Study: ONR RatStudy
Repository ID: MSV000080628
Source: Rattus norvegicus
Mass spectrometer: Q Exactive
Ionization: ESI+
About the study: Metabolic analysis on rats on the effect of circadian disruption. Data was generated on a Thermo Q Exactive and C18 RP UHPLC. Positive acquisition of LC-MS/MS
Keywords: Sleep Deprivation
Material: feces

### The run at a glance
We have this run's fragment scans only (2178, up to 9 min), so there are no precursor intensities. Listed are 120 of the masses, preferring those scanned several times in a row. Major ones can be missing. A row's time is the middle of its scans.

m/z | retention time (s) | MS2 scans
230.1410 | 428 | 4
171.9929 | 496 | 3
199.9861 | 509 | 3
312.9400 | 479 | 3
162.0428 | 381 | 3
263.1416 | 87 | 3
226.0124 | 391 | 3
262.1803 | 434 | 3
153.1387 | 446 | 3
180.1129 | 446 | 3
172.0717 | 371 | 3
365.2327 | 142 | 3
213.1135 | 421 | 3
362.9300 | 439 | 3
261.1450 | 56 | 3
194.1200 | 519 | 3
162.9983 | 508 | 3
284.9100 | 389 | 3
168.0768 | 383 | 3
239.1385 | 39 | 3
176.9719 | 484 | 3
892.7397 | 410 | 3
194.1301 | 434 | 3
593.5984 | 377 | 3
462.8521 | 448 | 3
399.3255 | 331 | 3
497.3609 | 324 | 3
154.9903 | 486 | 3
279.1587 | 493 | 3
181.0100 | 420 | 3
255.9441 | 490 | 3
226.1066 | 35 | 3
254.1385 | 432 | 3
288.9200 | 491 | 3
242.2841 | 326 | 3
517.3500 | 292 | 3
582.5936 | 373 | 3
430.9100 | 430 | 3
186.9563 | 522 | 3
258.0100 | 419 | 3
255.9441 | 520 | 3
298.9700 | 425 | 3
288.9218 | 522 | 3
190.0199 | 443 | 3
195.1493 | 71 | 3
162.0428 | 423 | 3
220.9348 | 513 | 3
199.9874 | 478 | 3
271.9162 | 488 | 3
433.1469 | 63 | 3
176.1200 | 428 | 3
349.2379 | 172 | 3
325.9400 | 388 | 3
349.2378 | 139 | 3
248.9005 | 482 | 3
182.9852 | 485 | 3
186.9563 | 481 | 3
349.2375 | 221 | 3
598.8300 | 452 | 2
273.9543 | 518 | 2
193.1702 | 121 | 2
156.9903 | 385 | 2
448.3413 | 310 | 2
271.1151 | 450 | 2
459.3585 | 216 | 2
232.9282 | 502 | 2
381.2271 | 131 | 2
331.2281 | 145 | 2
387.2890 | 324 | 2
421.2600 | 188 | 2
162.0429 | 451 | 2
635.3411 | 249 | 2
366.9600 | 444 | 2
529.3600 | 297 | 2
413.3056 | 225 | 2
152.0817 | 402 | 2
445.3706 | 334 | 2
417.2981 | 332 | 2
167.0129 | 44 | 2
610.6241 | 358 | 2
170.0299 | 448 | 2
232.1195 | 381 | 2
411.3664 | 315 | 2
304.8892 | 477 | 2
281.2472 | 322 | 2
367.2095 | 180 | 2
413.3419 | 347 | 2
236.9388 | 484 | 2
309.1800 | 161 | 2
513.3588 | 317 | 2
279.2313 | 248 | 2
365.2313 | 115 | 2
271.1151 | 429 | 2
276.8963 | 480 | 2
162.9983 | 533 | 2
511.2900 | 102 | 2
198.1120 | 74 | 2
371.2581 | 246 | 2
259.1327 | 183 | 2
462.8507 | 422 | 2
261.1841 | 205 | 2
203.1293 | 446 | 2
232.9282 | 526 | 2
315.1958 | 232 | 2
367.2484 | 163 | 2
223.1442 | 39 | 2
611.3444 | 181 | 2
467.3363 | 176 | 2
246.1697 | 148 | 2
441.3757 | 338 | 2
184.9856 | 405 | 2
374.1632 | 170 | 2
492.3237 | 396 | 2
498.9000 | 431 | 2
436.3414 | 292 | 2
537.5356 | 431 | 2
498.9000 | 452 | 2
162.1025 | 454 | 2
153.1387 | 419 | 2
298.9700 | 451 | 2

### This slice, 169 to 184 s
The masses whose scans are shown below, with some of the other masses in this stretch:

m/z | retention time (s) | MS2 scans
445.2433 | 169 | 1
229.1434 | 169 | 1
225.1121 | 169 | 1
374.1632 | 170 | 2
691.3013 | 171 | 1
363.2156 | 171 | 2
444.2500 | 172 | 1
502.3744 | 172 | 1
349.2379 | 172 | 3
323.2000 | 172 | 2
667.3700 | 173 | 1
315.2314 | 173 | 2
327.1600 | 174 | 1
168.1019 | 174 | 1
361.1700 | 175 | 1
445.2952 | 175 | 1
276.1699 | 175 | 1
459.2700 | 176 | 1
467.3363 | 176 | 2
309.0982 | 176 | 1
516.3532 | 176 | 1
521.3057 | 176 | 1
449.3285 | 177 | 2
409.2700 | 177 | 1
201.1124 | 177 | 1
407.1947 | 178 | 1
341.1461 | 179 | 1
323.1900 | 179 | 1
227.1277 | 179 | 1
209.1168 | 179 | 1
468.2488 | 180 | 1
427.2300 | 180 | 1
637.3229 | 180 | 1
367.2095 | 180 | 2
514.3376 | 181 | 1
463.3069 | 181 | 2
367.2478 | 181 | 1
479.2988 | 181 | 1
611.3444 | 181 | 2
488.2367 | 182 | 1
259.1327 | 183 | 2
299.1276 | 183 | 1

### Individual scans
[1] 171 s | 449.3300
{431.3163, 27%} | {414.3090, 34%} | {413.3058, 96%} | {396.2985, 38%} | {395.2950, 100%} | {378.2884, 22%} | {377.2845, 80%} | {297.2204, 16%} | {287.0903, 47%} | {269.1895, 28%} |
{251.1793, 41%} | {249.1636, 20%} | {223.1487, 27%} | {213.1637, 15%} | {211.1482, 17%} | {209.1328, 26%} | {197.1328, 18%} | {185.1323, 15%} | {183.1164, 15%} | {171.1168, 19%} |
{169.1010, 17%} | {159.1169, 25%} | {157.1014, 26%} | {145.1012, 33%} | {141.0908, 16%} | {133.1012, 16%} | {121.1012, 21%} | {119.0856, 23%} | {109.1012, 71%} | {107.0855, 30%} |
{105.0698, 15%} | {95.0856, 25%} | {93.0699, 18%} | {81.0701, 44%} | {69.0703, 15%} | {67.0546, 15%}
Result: Composition C27H45O5+; not identified further. Class: Steroids and steroid derivatives.
Assigned peaks:
  431.3163 C27H43O4+ loss of H2O
  413.3058 C27H41O3+ loss of 2 H2O
  395.2950 C27H39O2+ loss of 3 H2O
  377.2845 C27H37O+
  223.1487 C17H19+
  213.1637 C16H21+
  211.1482 C16H19+
  209.1328 C16H17+
  197.1328 C15H17+
  185.1323 C14H17+
  183.1164 C14H15+
  171.1168 C13H15+
  169.1010 C13H13+
  159.1169 C12H15+
  157.1014 C12H13+
  145.1012 C11H13+
  141.0908 C8H13O2+
  133.1012 C10H13+
  119.0856 C9H11+
  109.1012 C8H13+
  107.0855 C8H11+
  105.0698 C8H9+
  95.0856 C7H11+
  93.0699 C7H9+
  81.0701 C6H9+
  69.0703 C5H9+
  67.0546 C5H7+

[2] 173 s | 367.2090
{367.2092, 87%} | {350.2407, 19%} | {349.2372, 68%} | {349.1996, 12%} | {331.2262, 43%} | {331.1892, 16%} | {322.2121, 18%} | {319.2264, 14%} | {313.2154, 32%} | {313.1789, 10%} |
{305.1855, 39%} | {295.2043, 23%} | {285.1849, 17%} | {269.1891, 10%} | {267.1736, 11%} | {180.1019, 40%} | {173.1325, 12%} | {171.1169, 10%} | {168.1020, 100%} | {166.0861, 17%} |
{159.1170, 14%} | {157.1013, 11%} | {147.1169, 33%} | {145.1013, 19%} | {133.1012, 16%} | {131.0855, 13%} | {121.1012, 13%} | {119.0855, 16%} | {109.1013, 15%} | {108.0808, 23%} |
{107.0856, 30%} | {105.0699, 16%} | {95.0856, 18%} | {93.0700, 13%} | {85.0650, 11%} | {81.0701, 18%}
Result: Composition C20H31O6+; not identified further. A better scan would help confirm this.

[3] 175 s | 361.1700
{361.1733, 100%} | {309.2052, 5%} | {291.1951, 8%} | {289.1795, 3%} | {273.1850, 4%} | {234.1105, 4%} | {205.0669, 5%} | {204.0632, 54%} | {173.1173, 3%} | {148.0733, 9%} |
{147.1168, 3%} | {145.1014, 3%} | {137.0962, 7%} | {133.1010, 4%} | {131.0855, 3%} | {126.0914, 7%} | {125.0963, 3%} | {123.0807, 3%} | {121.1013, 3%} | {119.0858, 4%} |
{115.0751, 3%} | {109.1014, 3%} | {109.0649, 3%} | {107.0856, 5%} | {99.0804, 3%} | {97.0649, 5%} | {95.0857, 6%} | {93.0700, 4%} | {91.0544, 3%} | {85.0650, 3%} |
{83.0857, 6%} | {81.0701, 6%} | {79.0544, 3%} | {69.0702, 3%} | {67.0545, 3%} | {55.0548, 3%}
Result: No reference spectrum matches. No confident formula. Low-mass fragments fit 147.1168 C11H15+, 145.1014 C11H13+, 133.1010 C10H13+, 131.0855 C10H11+, 119.0858 C9H11+, 107.0856 C8H11+, 95.0857 C7H11+, 93.0700 C7H9+, 83.0857 C6H11+, 81.0701 C6H9+, 79.0544 C6H7+, 69.0702 C5H9+, 67.0545 C5H7+, 55.0548 C4H7+.

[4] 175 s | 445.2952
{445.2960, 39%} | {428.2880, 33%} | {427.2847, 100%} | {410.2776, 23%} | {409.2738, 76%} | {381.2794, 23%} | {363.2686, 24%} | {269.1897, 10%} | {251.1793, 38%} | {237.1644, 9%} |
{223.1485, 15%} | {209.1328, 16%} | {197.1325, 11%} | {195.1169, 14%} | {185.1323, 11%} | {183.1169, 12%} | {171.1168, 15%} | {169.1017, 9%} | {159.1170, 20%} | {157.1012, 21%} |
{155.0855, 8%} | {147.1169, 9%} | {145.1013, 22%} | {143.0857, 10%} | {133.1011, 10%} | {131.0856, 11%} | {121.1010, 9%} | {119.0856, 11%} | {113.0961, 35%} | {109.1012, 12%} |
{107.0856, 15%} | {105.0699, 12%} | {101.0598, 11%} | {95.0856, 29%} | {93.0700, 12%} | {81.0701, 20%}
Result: Composition C27H41O5+; not identified further.
Assigned peaks:
  445.2960 C27H41O5+ (precursor)
  427.2847 C27H39O4+ loss of H2O
  409.2738 C27H37O3+ loss of 2 H2O
  381.2794 C26H37O2+ loss of CH2O2 + H2O
  363.2686 C26H35O+
  269.1897 C19H25O+
  251.1793 C19H23+
  237.1644 C18H21+
  223.1485 C17H19+
  209.1328 C16H17+
  197.1325 C15H17+
  195.1169 C15H15+
  185.1323 C14H17+
  183.1169 C14H15+
  171.1168 C13H15+
  169.1017 C13H13+
  159.1170 C12H15+
  157.1012 C12H13+
  155.0855 C12H11+
  147.1169 C11H15+
  145.1013 C11H13+
  143.0857 C11H11+
  133.1011 C10H13+
  131.0856 C10H11+
  119.0856 C9H11+
  113.0961 C7H13O+
  109.1012 C8H13+
  107.0856 C8H11+
  105.0699 C8H9+
  101.0598 C5H9O2+
  95.0856 C7H11+
  93.0700 C7H9+
  81.0701 C6H9+

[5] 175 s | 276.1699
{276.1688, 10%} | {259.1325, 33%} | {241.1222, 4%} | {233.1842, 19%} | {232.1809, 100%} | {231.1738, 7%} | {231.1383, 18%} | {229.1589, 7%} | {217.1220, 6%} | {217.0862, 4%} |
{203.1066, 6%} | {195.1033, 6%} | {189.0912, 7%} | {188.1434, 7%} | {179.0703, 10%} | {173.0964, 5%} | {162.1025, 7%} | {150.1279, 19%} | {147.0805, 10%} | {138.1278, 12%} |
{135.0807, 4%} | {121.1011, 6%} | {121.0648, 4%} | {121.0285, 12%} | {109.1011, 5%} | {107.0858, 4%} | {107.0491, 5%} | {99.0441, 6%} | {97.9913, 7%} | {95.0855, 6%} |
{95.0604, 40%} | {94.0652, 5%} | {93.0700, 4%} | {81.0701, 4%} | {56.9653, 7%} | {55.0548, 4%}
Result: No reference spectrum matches. Formula candidates: C15H22N3O2+, score 0.21. Mass differences fit CO2 to 232.1809. Low-mass fragments fit 150.1279 C10H16N+, 138.1278 C9H16N+, 95.0855 C7H11+, 95.0604 C5H7N2+.

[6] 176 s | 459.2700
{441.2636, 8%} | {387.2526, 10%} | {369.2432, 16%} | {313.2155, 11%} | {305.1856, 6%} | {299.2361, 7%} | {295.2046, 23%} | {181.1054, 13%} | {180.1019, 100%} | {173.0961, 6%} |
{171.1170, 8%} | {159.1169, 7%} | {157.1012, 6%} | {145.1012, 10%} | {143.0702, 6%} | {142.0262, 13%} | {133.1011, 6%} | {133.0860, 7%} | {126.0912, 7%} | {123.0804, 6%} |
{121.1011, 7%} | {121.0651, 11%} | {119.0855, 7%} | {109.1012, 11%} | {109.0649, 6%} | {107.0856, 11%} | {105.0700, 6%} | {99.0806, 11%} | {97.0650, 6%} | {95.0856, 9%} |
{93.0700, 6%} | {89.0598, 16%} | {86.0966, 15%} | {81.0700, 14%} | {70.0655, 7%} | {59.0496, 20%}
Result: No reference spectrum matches. No confident formula. Low-mass fragments fit 171.1170 C13H15+, 159.1169 C12H15+, 157.1012 C12H13+, 145.1012 C11H13+, 133.1011 C10H13+, 119.0855 C9H11+, 109.1012 C8H13+, 107.0856 C8H11+, 105.0700 C8H9+, 95.0856 C7H11+, 93.0700 C7H9+, 89.0598 C4H9O2+, 86.0966 C5H12N+, 81.0700 C6H9+, 70.0655 C4H8N+, 59.0496 C3H7O+. Often a marker: 89.0598 (polyethylene glycol unit), 86.0966 (leucine or isoleucine immonium); isomers are possible.

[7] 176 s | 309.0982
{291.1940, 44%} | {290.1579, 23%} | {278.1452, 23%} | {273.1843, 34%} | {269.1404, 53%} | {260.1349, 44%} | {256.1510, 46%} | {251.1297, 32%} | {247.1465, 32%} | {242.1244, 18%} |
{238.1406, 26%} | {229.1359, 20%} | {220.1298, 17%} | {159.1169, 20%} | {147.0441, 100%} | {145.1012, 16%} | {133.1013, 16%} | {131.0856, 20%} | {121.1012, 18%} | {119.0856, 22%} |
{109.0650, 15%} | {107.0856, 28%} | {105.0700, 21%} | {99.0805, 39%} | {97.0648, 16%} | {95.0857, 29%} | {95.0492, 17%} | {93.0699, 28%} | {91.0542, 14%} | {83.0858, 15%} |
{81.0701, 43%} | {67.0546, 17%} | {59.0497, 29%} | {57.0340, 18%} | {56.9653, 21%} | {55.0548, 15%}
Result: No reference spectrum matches. No confident formula. Mass differences fit C6H10O5 to 147.0441. Low-mass fragments fit 159.1169 C12H15+, 145.1012 C11H13+, 133.1013 C10H13+, 131.0856 C10H11+, 119.0856 C9H11+, 107.0856 C8H11+, 105.0700 C8H9+, 95.0857 C7H11+, 93.0699 C7H9+, 91.0542 C7H7+, 83.0858 C6H11+, 81.0701 C6H9+, 67.0546 C5H7+, 59.0497 C3H7O+, 57.0340 C3H5O+, 55.0548 C4H7+.

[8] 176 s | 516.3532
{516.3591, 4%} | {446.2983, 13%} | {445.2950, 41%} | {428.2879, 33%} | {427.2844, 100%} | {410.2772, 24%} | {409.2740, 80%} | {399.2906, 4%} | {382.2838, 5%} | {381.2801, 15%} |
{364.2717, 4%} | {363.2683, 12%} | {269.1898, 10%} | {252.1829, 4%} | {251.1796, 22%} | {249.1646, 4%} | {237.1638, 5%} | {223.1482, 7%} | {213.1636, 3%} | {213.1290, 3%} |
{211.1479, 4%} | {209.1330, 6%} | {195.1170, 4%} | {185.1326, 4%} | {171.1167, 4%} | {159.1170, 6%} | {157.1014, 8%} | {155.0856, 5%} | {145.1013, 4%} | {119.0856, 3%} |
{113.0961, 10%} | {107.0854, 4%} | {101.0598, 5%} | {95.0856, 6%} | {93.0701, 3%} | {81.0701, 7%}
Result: Ion C27H50NO8+, likely [M+NH4]+ of C27H46O8; structure open. Class: Steroids and steroid derivatives.
Assigned peaks:
  516.3591 C27H50NO8+ (precursor)
  445.2950 C27H41O5+
  427.2844 C27H39O4+
  381.2801 C26H37O2+
  269.1898 C19H25O+
  251.1796 C19H23+
  249.1646 C19H21+
  237.1638 C18H21+
  223.1482 C17H19+
  209.1330 C16H17+
  185.1326 C14H17+
  171.1167 C13H15+
  159.1170 C12H15+
  157.1014 C12H13+
  155.0856 C12H11+
  113.0961 C7H13O+
  101.0598 C5H9O2+
  95.0856 C7H11+
  81.0701 C6H9+

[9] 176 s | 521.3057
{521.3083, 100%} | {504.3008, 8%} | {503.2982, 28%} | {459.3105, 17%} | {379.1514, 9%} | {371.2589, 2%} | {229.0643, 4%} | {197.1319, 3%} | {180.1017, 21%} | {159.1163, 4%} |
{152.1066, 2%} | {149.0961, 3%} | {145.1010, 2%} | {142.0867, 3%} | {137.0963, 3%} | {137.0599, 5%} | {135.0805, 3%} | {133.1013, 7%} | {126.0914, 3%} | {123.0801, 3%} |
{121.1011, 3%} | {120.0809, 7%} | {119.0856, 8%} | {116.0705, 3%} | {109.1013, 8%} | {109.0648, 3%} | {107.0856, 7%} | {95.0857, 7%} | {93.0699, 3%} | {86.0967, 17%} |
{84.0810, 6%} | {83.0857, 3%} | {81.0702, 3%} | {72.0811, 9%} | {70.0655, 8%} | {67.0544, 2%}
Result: Elutes with scan 8, and together they fit one molecule, C27H46O8, as [M+NH4]+ there and [M+Na]+ here. Going by this scan only: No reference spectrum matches. Formula candidates: C24H45N2O10+, score 0.77. If C24H45N2O10+: peaks explained: 503.2982 C24H43N2O9+, 229.0643 C17H9O+, 197.1319 C15H17+, 180.1017 C10H14NO2+, 159.1163 C12H15+, 152.1066 C9H14NO+, 149.0961 C10H13O+, 145.1010 C11H13+, 142.0867 C7H12NO2+, 137.0963 C9H13O+, 137.0599 C8H9O2+, 135.0805 C9H11O+, 133.1013 C10H13+, 126.0914 C7H12NO+, 123.0801 C8H11O+, 120.0809 C8H10N+, 119.0856 C9H11+, 116.0705 C5H10NO2+, 109.1013 C8H13+, 109.0648 C7H9O+, 107.0856 C8H11+, 95.0857 C7H11+, 93.0699 C7H9+, 86.0967 C5H12N+, 84.0810 C5H10N+, 83.0857 C6H11+, 81.0702 C6H9+, 72.0811 C4H10N+, 70.0655 C4H8N+, 67.0544 C5H7+. Mass differences fit H2O to 503.2982.

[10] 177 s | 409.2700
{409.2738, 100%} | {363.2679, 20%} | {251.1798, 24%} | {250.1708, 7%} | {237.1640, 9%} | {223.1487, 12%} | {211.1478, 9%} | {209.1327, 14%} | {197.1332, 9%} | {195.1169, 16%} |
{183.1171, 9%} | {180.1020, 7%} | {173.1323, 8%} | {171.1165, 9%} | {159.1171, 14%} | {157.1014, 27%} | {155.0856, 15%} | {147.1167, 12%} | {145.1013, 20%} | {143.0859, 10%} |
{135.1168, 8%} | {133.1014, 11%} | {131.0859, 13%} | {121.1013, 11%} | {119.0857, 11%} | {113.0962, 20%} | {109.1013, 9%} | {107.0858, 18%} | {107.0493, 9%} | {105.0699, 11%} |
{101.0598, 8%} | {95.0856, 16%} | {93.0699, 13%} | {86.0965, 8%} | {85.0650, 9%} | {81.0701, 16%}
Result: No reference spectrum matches. No confident formula. Low-mass fragments fit 173.1323 C13H17+, 171.1165 C13H15+, 159.1171 C12H15+, 157.1014 C12H13+, 155.0856 C12H11+, 147.1167 C11H15+, 145.1013 C11H13+, 143.0859 C11H11+, 135.1168 C10H15+, 133.1014 C10H13+, 131.0859 C10H11+, 119.0857 C9H11+, 109.1013 C8H13+, 107.0858 C8H11+, 105.0699 C8H9+, 95.0856 C7H11+, 93.0699 C7H9+, 86.0965 C5H12N+, 81.0701 C6H9+. Often a marker: 86.0965 (leucine or isoleucine immonium); isomers are possible.

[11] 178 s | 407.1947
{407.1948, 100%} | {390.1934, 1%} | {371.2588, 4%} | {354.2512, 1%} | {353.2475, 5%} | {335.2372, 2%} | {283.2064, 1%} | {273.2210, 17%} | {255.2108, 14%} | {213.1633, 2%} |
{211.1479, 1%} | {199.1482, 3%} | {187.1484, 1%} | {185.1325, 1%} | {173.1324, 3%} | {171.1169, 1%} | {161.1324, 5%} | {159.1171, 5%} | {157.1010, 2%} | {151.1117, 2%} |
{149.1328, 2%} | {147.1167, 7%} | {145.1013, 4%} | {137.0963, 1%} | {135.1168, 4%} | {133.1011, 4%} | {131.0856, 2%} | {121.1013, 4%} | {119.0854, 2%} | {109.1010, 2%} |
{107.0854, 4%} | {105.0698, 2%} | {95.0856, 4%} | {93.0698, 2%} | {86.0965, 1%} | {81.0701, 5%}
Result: Ion C22H28N2NaO4+, likely [M+Na]+ of C22H28N2O4; structure open. This ion alone may not settle the call.
Assigned peaks:
  407.1948 C22H28N2NaO4+ (precursor)
  283.2064 C20H27O+
  255.2108 C19H27+
  213.1633 C16H21+
  211.1479 C16H19+
  199.1482 C15H19+
  187.1484 C14H19+
  185.1325 C14H17+
  173.1324 C13H17+
  171.1169 C13H15+
  161.1324 C12H17+
  159.1171 C12H15+
  157.1010 C12H13+
  151.1117 C10H15O+
  149.1328 C11H17+
  147.1167 C11H15+
  145.1013 C11H13+
  137.0963 C9H13O+
  135.1168 C10H15+
  133.1011 C10H13+
  131.0856 C10H11+
  119.0854 C9H11+
  109.1010 C8H13+
  107.0854 C8H11+
  105.0698 C8H9+
  95.0856 C7H11+
  93.0698 C7H9+
  86.0965 C5H12N+
  81.0701 C6H9+

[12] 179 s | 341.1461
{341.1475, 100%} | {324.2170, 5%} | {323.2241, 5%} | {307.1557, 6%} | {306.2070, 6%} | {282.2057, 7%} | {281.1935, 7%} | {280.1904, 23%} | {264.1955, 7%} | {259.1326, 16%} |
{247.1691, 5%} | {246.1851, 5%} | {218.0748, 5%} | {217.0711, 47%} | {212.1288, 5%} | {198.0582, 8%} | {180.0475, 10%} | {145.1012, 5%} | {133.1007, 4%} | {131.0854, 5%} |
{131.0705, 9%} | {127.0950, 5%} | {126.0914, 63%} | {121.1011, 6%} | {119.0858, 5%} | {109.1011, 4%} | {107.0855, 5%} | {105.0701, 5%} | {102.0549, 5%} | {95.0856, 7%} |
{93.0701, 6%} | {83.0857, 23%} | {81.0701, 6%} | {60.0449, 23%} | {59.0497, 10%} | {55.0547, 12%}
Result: Ion C17H22N2NaO4+, likely [M+Na]+ of C17H22N2O4; structure open. This ion alone may not settle the call.
Assigned peaks:
  341.1475 C17H22N2NaO4+ (precursor)
  259.1326 C16H19O3+ loss of CH3N2NaO
  217.0711 C10H12NNaO3+•
  212.1288 C11H18NO3+
  145.1012 C11H13+
  133.1007 C10H13+
  131.0854 C10H11+
  131.0705 C6H11O3+
  126.0914 C7H12NO+
  119.0858 C9H11+
  109.1011 C8H13+
  107.0855 C8H11+
  105.0701 C8H9+
  102.0549 C4H8NO2+
  95.0856 C7H11+
  93.0701 C7H9+
  83.0857 C6H11+
  81.0701 C6H9+
  60.0449 C2H6NO+
  59.0497 C3H7O+
  55.0547 C4H7+

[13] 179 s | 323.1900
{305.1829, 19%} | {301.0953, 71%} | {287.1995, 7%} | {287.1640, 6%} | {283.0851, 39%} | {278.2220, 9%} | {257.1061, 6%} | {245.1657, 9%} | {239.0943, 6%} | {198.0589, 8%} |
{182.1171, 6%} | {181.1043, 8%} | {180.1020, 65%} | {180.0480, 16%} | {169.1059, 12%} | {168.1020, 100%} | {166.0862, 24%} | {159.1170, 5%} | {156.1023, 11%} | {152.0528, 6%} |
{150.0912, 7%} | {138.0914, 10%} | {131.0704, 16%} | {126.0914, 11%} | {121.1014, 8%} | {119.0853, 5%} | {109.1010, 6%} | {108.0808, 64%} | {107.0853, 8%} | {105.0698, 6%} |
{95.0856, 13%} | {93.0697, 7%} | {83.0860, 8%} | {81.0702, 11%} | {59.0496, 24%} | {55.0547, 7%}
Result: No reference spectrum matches. No confident formula. Low-mass fragments fit 159.1170 C12H15+, 119.0853 C9H11+, 109.1010 C8H13+, 108.0808 C7H10N+, 107.0853 C8H11+, 105.0698 C8H9+, 95.0856 C7H11+, 93.0697 C7H9+, 83.0860 C6H11+, 81.0702 C6H9+, 59.0496 C3H7O+, 55.0547 C4H7+.

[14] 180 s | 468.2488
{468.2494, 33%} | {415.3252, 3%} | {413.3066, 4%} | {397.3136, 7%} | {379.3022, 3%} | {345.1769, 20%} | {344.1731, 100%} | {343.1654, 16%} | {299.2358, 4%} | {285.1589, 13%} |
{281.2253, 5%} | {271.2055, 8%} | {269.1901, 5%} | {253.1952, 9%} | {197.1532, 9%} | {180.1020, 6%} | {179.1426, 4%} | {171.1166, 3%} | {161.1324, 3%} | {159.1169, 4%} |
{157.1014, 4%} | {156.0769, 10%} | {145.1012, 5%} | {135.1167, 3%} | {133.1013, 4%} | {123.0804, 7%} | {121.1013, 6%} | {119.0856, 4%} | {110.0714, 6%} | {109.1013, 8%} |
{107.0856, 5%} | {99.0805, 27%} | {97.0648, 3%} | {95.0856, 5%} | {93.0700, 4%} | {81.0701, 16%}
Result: Tentative composition C26H34N3O5+. May be an in-source fragment.
Assigned peaks:
  468.2494 C26H34N3O5+ (precursor)
  344.1731 C19H24N2O4+•
  343.1654 C19H23N2O4+
  285.1589 C17H21N2O2+
  281.2253 C21H29+
  271.2055 C19H27O+
  269.1901 C19H25O+
  253.1952 C19H25+
  197.1532 C12H21O2+
  180.1020 C10H14NO2+
  179.1426 C12H19O+
  159.1169 C12H15+
  156.0769 C6H10N3O2+
  145.1012 C11H13+
  123.0804 C8H11O+
  119.0856 C9H11+
  110.0714 C5H8N3+
  109.1013 C8H13+
  107.0856 C8H11+
  99.0805 C6H11O+
  95.0856 C7H11+
  81.0701 C6H9+

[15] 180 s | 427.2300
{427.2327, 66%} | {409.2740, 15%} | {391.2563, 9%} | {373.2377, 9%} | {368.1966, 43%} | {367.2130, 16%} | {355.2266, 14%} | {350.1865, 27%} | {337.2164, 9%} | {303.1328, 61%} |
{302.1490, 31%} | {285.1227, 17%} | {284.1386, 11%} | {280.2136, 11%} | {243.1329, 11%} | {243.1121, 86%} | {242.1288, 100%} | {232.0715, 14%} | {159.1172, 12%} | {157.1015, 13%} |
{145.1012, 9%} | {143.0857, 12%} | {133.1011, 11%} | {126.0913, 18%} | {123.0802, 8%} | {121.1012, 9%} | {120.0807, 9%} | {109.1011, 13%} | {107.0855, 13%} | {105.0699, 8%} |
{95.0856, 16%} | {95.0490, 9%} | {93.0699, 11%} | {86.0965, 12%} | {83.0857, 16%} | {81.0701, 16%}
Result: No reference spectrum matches. No confident formula. Low-mass fragments fit 159.1172 C12H15+, 157.1015 C12H13+, 145.1012 C11H13+, 143.0857 C11H11+, 133.1011 C10H13+, 120.0807 C8H10N+, 109.1011 C8H13+, 107.0855 C8H11+, 105.0699 C8H9+, 95.0856 C7H11+, 93.0699 C7H9+, 86.0965 C5H12N+, 83.0857 C6H11+, 81.0701 C6H9+.

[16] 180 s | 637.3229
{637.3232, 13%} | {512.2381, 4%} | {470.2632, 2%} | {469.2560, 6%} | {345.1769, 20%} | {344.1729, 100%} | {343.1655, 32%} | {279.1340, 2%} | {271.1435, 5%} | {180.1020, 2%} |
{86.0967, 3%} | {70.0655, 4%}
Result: Ion C34H45N4O8+, likely [2M+H]+ of C17H22N2O4; structure open. This ion alone may not settle the call.
Assigned peaks:
  637.3232 C34H45N4O8+ (precursor)
  512.2381 C27H34N3O7+
  343.1655 C19H23N2O4+
  271.1435 C16H19N2O2+
  70.0655 C4H8N+

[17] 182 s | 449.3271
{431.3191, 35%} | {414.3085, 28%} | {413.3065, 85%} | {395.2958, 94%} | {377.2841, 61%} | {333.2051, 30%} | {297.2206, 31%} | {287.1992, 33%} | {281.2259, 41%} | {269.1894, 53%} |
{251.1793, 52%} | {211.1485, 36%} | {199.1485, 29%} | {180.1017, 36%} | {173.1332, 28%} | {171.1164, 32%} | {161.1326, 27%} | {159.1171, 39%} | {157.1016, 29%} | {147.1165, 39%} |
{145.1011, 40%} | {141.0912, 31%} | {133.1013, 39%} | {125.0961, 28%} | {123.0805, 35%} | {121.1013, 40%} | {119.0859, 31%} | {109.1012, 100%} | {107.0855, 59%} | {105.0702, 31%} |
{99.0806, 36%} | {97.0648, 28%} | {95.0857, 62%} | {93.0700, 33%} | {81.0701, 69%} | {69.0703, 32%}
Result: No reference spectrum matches. No confident formula. Mass differences fit H2O to 431.3191, 2 H2O to 413.3065, 3 H2O to 395.2958. Low-mass fragments fit 173.1332 C13H17+, 161.1326 C12H17+, 159.1171 C12H15+, 157.1016 C12H13+, 147.1165 C11H15+, 145.1011 C11H13+, 133.1013 C10H13+, 119.0859 C9H11+, 109.1012 C8H13+, 107.0855 C8H11+, 105.0702 C8H9+, 95.0857 C7H11+, 93.0700 C7H9+, 81.0701 C6H9+, 69.0703 C5H9+.

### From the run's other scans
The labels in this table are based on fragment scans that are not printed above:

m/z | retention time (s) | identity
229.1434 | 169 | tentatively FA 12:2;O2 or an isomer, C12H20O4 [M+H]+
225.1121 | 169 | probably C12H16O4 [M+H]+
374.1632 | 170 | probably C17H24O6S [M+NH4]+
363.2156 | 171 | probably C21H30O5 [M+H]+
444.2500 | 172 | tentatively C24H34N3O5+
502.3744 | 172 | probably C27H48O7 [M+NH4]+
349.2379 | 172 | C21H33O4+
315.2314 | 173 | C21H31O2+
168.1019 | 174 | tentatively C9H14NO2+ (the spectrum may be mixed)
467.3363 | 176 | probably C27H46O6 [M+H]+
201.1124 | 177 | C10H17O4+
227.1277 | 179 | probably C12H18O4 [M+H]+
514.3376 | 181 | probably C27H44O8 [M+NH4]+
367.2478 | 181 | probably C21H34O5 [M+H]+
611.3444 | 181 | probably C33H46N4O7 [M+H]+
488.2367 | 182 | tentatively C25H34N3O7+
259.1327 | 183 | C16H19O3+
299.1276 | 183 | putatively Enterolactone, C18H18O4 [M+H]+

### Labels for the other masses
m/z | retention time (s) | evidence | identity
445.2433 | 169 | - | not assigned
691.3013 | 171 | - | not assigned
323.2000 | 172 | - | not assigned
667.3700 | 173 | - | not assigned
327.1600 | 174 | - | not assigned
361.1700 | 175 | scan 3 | not assigned
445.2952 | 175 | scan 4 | C27H41O5+
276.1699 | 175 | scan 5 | not assigned
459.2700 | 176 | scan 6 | not assigned
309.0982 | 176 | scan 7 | not assigned
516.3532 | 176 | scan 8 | probably C27H46O8 [M+NH4]+
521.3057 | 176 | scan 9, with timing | probably [M+Na]+ of the molecule that gives 516.3532 (C27H46O8)
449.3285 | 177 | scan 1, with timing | probably [M+H-H2O]+ of the molecule that gives 467.3363 (C27H46O6)
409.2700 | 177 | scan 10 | not assigned
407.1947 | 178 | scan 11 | probably C22H28N2O4 [M+Na]+
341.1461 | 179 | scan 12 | probably C17H22N2O4 [M+Na]+
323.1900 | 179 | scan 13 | not assigned
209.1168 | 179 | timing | probably [M+H-H2O]+ of the molecule that gives 227.1277 (C12H18O4)
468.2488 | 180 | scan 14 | tentatively C26H34N3O5+
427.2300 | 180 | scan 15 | not assigned
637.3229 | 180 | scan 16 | probably C17H22N2O4 [2M+H]+
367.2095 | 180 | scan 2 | probably C20H31O6+
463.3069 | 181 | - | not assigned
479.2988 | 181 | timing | probably [M+H-H2O]+ of the molecule that gives 514.3376 (C27H44O8)

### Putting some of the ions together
- At 176 s, 2 masses probably come from one molecule, C27H46O6: 467.3363 [M+H]+ and 449.3285 [M+H-H2O]+.
- At 176 s, 2 masses probably come from one molecule, C27H46O8: 516.3532 [M+NH4]+ and 521.3057 [M+Na]+.
- At 179 s, 2 masses probably come from one molecule, C12H18O4: 227.1277 [M+H]+ and 209.1168 [M+H-H2O]+.
- At 181 s, 2 masses probably come from one molecule, C27H44O8: 514.3376 [M+NH4]+ and 479.2988 [M+H-H2O]+.